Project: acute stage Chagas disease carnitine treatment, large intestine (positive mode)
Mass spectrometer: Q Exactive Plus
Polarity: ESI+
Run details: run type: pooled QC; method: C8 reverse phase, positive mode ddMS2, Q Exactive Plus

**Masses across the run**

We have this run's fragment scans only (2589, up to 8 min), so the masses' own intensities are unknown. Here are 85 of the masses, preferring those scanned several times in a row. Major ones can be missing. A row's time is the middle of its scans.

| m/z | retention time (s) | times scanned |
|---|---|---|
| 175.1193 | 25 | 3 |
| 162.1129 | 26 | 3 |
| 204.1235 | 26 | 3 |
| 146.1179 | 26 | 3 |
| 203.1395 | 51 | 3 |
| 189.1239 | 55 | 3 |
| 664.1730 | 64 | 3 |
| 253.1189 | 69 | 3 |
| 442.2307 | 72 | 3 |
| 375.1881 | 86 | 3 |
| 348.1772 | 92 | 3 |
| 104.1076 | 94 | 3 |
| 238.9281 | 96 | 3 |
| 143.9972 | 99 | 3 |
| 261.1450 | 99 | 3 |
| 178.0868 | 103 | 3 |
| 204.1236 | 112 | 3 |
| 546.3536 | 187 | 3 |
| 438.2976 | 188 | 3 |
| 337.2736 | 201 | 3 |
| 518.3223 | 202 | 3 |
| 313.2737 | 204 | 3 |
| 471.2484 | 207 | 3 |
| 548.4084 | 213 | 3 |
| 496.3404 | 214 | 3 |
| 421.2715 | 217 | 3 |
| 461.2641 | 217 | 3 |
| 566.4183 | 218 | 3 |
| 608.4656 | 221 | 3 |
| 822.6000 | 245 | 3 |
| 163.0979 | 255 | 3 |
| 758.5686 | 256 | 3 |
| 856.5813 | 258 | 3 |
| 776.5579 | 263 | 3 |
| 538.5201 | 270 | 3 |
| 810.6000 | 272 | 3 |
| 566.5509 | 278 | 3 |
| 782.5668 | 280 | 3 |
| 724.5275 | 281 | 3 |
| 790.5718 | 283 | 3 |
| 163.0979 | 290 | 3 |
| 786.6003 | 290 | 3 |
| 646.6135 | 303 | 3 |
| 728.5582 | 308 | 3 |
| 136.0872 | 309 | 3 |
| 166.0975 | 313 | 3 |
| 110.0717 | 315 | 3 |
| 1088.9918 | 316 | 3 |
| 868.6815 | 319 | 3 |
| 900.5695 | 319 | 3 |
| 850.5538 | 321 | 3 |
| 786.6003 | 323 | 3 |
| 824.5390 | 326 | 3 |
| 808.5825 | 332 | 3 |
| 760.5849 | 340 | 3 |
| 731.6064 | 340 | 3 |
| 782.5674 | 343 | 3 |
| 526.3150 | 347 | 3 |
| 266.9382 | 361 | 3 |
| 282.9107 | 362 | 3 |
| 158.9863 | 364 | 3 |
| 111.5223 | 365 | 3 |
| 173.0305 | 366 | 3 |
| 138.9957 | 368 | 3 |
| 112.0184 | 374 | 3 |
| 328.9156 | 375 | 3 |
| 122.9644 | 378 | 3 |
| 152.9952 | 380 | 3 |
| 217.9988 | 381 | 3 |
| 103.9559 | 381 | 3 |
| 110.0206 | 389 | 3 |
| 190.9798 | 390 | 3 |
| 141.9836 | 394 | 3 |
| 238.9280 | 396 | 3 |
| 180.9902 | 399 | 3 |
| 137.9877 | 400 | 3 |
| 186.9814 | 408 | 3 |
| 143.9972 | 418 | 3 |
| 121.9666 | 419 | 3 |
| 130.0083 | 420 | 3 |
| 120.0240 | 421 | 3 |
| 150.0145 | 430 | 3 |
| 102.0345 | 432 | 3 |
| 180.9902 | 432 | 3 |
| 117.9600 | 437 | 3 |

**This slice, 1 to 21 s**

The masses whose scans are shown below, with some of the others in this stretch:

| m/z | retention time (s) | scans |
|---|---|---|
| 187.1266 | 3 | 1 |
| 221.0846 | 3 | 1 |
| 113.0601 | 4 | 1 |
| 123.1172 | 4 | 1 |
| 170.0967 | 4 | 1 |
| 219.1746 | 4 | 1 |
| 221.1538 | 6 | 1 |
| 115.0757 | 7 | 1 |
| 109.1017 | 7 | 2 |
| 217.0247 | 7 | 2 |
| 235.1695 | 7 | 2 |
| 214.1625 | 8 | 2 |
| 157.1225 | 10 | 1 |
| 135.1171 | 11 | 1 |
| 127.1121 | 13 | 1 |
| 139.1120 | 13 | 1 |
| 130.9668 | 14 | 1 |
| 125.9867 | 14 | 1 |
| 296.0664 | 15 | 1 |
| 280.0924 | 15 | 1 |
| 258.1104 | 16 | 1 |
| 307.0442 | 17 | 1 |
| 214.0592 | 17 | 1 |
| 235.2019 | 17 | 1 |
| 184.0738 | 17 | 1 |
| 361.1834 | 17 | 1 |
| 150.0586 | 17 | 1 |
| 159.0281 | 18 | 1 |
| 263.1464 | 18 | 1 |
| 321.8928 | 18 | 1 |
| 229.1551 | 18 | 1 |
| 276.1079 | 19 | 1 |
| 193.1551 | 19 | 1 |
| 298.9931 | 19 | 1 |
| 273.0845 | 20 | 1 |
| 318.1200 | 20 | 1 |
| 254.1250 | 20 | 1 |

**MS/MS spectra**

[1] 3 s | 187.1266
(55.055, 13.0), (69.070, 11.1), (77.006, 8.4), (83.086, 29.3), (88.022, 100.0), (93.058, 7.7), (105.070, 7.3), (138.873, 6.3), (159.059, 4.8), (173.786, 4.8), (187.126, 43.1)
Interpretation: Likely 3-cyclohexyl-1,1-dimethylthiourea, CN(C)C(=S)NC1CCCCC1 (C9H18N2S, [M+H]+).
Fragment ions:
  55.055 C4H7+ (loss of C5H12N2S)
  69.070 C5H9+ (loss of C4H10N2S)
  83.086 C6H11+ (piece *C1CCCCC1)
  88.022 C3H6NS+ (loss of C6H13N)
  187.126 C9H19N2S+ precursor
Ranked candidates for C9H18N2S [M+H]+:
  0.75 3-cyclohexyl-1,1-dimethylthiourea, CN(C)C(=S)NC1CCCCC1
  0.25 other

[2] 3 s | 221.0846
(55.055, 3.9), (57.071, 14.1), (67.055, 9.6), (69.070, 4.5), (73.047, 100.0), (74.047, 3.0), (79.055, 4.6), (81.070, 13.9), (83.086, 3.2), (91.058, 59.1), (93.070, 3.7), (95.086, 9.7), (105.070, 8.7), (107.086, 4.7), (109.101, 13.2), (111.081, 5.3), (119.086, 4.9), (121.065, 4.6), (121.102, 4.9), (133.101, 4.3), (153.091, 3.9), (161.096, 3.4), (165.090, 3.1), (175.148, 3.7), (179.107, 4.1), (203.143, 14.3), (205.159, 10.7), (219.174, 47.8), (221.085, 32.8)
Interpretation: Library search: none. Formula: undetermined. Small ions: 109.101 C8H13+, 105.070 C8H9+, 95.086 C7H11+, 81.070 C6H9+, 67.055 C5H7+, 57.071 C4H9+.

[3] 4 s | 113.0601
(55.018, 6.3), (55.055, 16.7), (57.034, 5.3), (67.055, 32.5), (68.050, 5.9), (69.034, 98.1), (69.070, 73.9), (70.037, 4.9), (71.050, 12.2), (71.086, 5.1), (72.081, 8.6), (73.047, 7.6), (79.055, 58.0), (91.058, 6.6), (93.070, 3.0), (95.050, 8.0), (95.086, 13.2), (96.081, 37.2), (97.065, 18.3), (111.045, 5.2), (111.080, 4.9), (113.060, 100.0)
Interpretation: Tentative composition C6H9O2+.
Fragment ions:
  55.018 C3H3O+ (loss of C3H6O)
  55.055 C4H7+ (loss of C2H2O2)
  57.034 C3H5O+ (loss of C3H4O)
  67.055 C5H7+ (loss of CH2O2)
  69.034 C4H5O+ (loss of C2H4O)
  69.070 C5H9+ (loss of CO2)
  71.050 C4H7O+ (loss of C2H2O)
  95.050 C6H7O+ (loss of H2O)
  113.060 C6H9O2+ precursor

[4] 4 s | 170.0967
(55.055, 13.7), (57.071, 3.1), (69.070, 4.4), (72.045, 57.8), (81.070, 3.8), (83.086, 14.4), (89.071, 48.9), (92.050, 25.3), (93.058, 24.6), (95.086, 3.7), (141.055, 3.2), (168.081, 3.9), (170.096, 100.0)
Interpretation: Composition C12H12N+; not identified further.

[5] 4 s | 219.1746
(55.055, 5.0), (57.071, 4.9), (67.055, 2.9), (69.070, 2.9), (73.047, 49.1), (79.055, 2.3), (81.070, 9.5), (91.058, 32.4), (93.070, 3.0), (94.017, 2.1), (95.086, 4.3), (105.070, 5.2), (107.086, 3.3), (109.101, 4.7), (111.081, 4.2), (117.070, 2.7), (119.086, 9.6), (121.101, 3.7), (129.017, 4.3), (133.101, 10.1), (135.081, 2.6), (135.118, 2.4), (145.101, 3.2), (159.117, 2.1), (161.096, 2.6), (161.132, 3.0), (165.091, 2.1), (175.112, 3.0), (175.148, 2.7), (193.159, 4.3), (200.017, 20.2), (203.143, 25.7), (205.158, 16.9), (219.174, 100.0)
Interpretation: Composition C15H23O+; not identified further.

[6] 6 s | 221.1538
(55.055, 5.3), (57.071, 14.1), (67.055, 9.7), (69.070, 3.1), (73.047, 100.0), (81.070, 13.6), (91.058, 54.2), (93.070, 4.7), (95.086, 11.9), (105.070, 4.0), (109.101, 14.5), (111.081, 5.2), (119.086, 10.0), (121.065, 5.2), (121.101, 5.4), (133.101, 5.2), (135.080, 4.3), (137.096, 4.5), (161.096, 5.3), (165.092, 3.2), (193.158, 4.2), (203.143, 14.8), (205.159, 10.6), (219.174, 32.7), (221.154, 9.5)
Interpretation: Composition C14H21O2+; not identified further. Much of the strong signal is not assigned to this ion.

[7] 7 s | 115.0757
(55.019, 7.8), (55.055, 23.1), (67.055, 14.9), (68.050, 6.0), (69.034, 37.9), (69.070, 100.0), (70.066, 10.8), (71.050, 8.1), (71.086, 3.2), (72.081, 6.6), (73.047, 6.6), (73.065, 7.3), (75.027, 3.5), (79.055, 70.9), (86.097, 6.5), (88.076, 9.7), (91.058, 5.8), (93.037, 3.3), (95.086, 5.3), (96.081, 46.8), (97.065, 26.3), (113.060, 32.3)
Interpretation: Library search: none. Formula: undetermined. Precursor loses H2O to 97.065, 2 H2O to 79.055, CH2O2 to 69.070, C2H6O to 69.034. Small ions: 97.065 C6H9O+, 73.065 C4H9O+, 71.050 C4H7O+, 70.066 C4H8N+, 69.070 C5H9+, 69.034 C4H5O+, 68.050 C4H6N+, 67.055 C5H7+, 55.055 C4H7+, 55.019 C3H3O+.

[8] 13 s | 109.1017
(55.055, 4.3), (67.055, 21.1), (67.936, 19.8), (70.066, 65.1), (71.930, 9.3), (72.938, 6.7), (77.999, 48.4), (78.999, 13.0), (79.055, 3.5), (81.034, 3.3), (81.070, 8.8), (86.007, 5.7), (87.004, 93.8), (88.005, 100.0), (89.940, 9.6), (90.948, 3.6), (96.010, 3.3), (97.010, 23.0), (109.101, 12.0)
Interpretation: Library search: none. Formula: undetermined. Precursor loses C3H6 to 67.055. Small ions: 81.070 C6H9+, 67.055 C5H7+.

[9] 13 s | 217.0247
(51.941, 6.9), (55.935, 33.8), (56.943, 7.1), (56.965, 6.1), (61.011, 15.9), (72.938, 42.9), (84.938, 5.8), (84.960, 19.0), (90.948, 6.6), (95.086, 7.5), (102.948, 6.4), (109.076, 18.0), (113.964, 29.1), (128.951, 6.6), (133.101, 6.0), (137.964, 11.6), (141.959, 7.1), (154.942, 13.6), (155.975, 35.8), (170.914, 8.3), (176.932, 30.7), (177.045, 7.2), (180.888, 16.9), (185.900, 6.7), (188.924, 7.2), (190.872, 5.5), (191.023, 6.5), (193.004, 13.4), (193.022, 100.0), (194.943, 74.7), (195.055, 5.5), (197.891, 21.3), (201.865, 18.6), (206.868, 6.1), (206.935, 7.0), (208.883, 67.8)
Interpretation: Reads as inorganic or metal-containing ion.

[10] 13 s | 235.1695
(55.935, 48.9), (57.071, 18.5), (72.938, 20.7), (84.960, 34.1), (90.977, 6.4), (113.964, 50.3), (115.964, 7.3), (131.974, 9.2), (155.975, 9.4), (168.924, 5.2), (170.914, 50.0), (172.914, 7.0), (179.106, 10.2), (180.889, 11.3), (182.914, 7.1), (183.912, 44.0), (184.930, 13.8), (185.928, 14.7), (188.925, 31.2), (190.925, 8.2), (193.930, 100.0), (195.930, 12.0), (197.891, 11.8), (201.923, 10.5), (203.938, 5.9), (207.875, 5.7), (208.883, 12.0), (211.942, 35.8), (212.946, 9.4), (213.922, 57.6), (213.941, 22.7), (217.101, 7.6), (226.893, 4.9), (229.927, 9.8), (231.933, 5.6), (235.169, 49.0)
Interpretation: C15H23O2+; most likely C15H22O2 as [M+H]+. No structure assigned. Much of the strong signal is not assigned to this ion.

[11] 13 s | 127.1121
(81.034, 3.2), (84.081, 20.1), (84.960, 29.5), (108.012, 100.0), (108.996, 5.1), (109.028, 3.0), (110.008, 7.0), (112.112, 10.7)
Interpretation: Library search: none. Formula: undetermined. Small ions: 84.081 C5H10N+. Possible markers: 84.081 (lysine or pipecolate immonium).

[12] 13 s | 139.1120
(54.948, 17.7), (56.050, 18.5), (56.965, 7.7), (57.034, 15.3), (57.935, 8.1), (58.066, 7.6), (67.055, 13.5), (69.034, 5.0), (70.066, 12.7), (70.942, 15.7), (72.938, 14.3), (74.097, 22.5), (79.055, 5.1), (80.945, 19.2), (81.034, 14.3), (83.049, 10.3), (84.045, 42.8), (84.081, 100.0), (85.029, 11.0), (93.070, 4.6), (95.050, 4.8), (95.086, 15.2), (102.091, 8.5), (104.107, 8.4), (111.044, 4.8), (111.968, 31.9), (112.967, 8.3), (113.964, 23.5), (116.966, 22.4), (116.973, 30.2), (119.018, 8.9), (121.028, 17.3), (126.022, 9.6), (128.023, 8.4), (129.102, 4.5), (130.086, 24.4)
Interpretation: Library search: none. Formula: undetermined. Precursor loses C4H8 to 83.049. Small ions: 95.086 C7H11+, 84.081 C5H10N+, 83.049 C5H7O+, 81.034 C5H5O+, 79.055 C6H7+, 70.066 C4H8N+, 69.034 C4H5O+, 67.055 C5H7+, 57.034 C3H5O+. Possible markers: 84.081 (lysine or pipecolate immonium).

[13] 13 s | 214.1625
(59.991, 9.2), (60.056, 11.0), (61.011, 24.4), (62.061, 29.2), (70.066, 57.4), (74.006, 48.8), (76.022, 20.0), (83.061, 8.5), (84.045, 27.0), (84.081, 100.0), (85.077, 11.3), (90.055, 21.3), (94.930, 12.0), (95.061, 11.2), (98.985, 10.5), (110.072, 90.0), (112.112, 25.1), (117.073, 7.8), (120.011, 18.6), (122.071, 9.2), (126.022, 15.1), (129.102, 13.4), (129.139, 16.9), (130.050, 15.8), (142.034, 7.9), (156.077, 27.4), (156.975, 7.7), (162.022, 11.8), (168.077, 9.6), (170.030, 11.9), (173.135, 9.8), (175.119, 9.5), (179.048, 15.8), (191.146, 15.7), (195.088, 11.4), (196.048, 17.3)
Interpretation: Tentative composition C12H24NS+. A better scan would help confirm this. Much of the strong signal is not assigned to this ion.

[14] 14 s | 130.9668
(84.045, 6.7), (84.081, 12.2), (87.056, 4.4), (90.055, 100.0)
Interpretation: Likely iron adduct ion: FeC2H5NO2+. A better scan would help confirm this.

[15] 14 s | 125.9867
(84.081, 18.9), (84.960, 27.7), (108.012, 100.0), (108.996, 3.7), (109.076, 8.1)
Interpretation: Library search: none. Formula: undetermined.

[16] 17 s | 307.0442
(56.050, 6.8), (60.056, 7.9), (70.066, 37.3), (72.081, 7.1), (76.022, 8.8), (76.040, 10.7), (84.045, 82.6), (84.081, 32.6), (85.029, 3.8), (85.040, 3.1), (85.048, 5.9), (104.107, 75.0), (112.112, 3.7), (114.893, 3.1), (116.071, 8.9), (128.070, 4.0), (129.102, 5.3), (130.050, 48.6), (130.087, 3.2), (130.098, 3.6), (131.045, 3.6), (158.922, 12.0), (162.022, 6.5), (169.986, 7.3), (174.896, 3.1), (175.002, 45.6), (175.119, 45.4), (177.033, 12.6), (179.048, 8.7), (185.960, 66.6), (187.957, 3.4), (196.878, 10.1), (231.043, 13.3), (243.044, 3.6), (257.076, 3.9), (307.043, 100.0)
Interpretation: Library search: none. Formula: undetermined. Precursor loses C5H8O4 to 175.002. Small ions: 130.050 C5H8NO3+, 116.071 C5H10NO2+, 104.107 C5H14NO+, 84.081 C5H10N+, 84.045 C4H6NO+, 76.040 C2H6NO2+, 72.081 C4H10N+, 70.066 C4H8N+, 56.050 C3H6N+. Possible markers: 104.107 (choline), 84.081 (lysine or pipecolate immonium), 84.045 (glutamate or glutamine fragment).

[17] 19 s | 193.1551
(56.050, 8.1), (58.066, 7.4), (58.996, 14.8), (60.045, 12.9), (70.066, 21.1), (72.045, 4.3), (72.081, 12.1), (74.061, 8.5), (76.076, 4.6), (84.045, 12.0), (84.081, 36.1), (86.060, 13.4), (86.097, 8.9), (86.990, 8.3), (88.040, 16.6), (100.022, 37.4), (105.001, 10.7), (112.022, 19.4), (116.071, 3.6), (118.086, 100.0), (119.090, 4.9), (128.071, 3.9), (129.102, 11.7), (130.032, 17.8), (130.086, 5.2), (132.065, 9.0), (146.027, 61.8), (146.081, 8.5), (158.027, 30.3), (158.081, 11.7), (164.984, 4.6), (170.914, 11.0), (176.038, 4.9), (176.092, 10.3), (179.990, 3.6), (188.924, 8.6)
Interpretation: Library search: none. Formula: undetermined. Small ions: 118.086 C5H12NO2+, 86.097 C5H12N+, 74.061 C3H8NO+, 72.081 C4H10N+, 60.045 C2H6NO+, 58.066 C3H8N+.

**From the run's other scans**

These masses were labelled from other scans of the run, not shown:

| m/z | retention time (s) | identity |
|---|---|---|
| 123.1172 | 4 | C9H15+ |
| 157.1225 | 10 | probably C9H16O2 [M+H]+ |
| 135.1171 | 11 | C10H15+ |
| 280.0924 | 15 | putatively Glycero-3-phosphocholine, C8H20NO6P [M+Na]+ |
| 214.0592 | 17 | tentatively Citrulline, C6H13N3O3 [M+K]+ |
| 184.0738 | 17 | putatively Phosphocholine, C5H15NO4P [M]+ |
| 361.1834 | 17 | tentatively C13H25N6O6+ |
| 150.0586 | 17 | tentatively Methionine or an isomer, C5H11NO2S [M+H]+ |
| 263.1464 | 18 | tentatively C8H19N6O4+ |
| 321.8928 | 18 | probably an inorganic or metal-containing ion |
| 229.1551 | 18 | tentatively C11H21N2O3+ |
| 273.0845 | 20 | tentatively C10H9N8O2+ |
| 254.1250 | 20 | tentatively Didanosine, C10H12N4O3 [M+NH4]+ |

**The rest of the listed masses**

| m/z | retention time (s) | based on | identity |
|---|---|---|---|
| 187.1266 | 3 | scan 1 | likely 3-cyclohexyl-1,1-dimethylthiourea, C9H18N2S [M+H]+ |
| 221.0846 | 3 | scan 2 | unlabelled |
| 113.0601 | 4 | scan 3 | tentatively C6H9O2+ |
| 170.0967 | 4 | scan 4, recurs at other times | probably C12H12N+ (perhaps background, or a peak's tail) |
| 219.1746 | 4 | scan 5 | probably C15H23O+ |
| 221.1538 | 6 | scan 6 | probably C14H21O2+ (the spectrum may be mixed) |
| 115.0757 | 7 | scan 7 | unlabelled |
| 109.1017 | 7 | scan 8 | unlabelled |
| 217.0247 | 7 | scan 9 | probably an inorganic or metal-containing ion |
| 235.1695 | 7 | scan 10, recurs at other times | probably C15H22O2 [M+H]+ (the spectrum may be mixed) (perhaps background, or a peak's tail) |
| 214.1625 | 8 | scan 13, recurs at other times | tentatively C12H24NS+ (the spectrum may be mixed) (perhaps background, or a peak's tail) |
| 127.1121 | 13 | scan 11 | unlabelled |
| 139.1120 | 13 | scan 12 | unlabelled |
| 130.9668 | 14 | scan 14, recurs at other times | probably an iron adduct ion (perhaps background, or a peak's tail) |
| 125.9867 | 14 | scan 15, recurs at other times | unlabelled (perhaps background, or a peak's tail) |
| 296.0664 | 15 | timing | probably [M+K]+ of the molecule that gives 280.0924 (putatively Glycero-3-phosphocholine) |
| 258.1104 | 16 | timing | probably [M+H]+ of the molecule that gives 280.0924 (putatively Glycero-3-phosphocholine) |
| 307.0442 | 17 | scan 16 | unlabelled |
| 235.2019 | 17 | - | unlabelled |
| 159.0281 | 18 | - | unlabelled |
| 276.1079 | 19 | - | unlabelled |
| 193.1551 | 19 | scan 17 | unlabelled |
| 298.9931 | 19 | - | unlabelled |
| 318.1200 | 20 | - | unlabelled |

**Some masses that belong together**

- At 15 s, 3 masses probably come from one molecule, putatively Glycero-3-phosphocholine (C8H20NO6P): 280.0924 [M+Na]+, 258.1104 [M+H]+ and 296.0664 [M+K]+.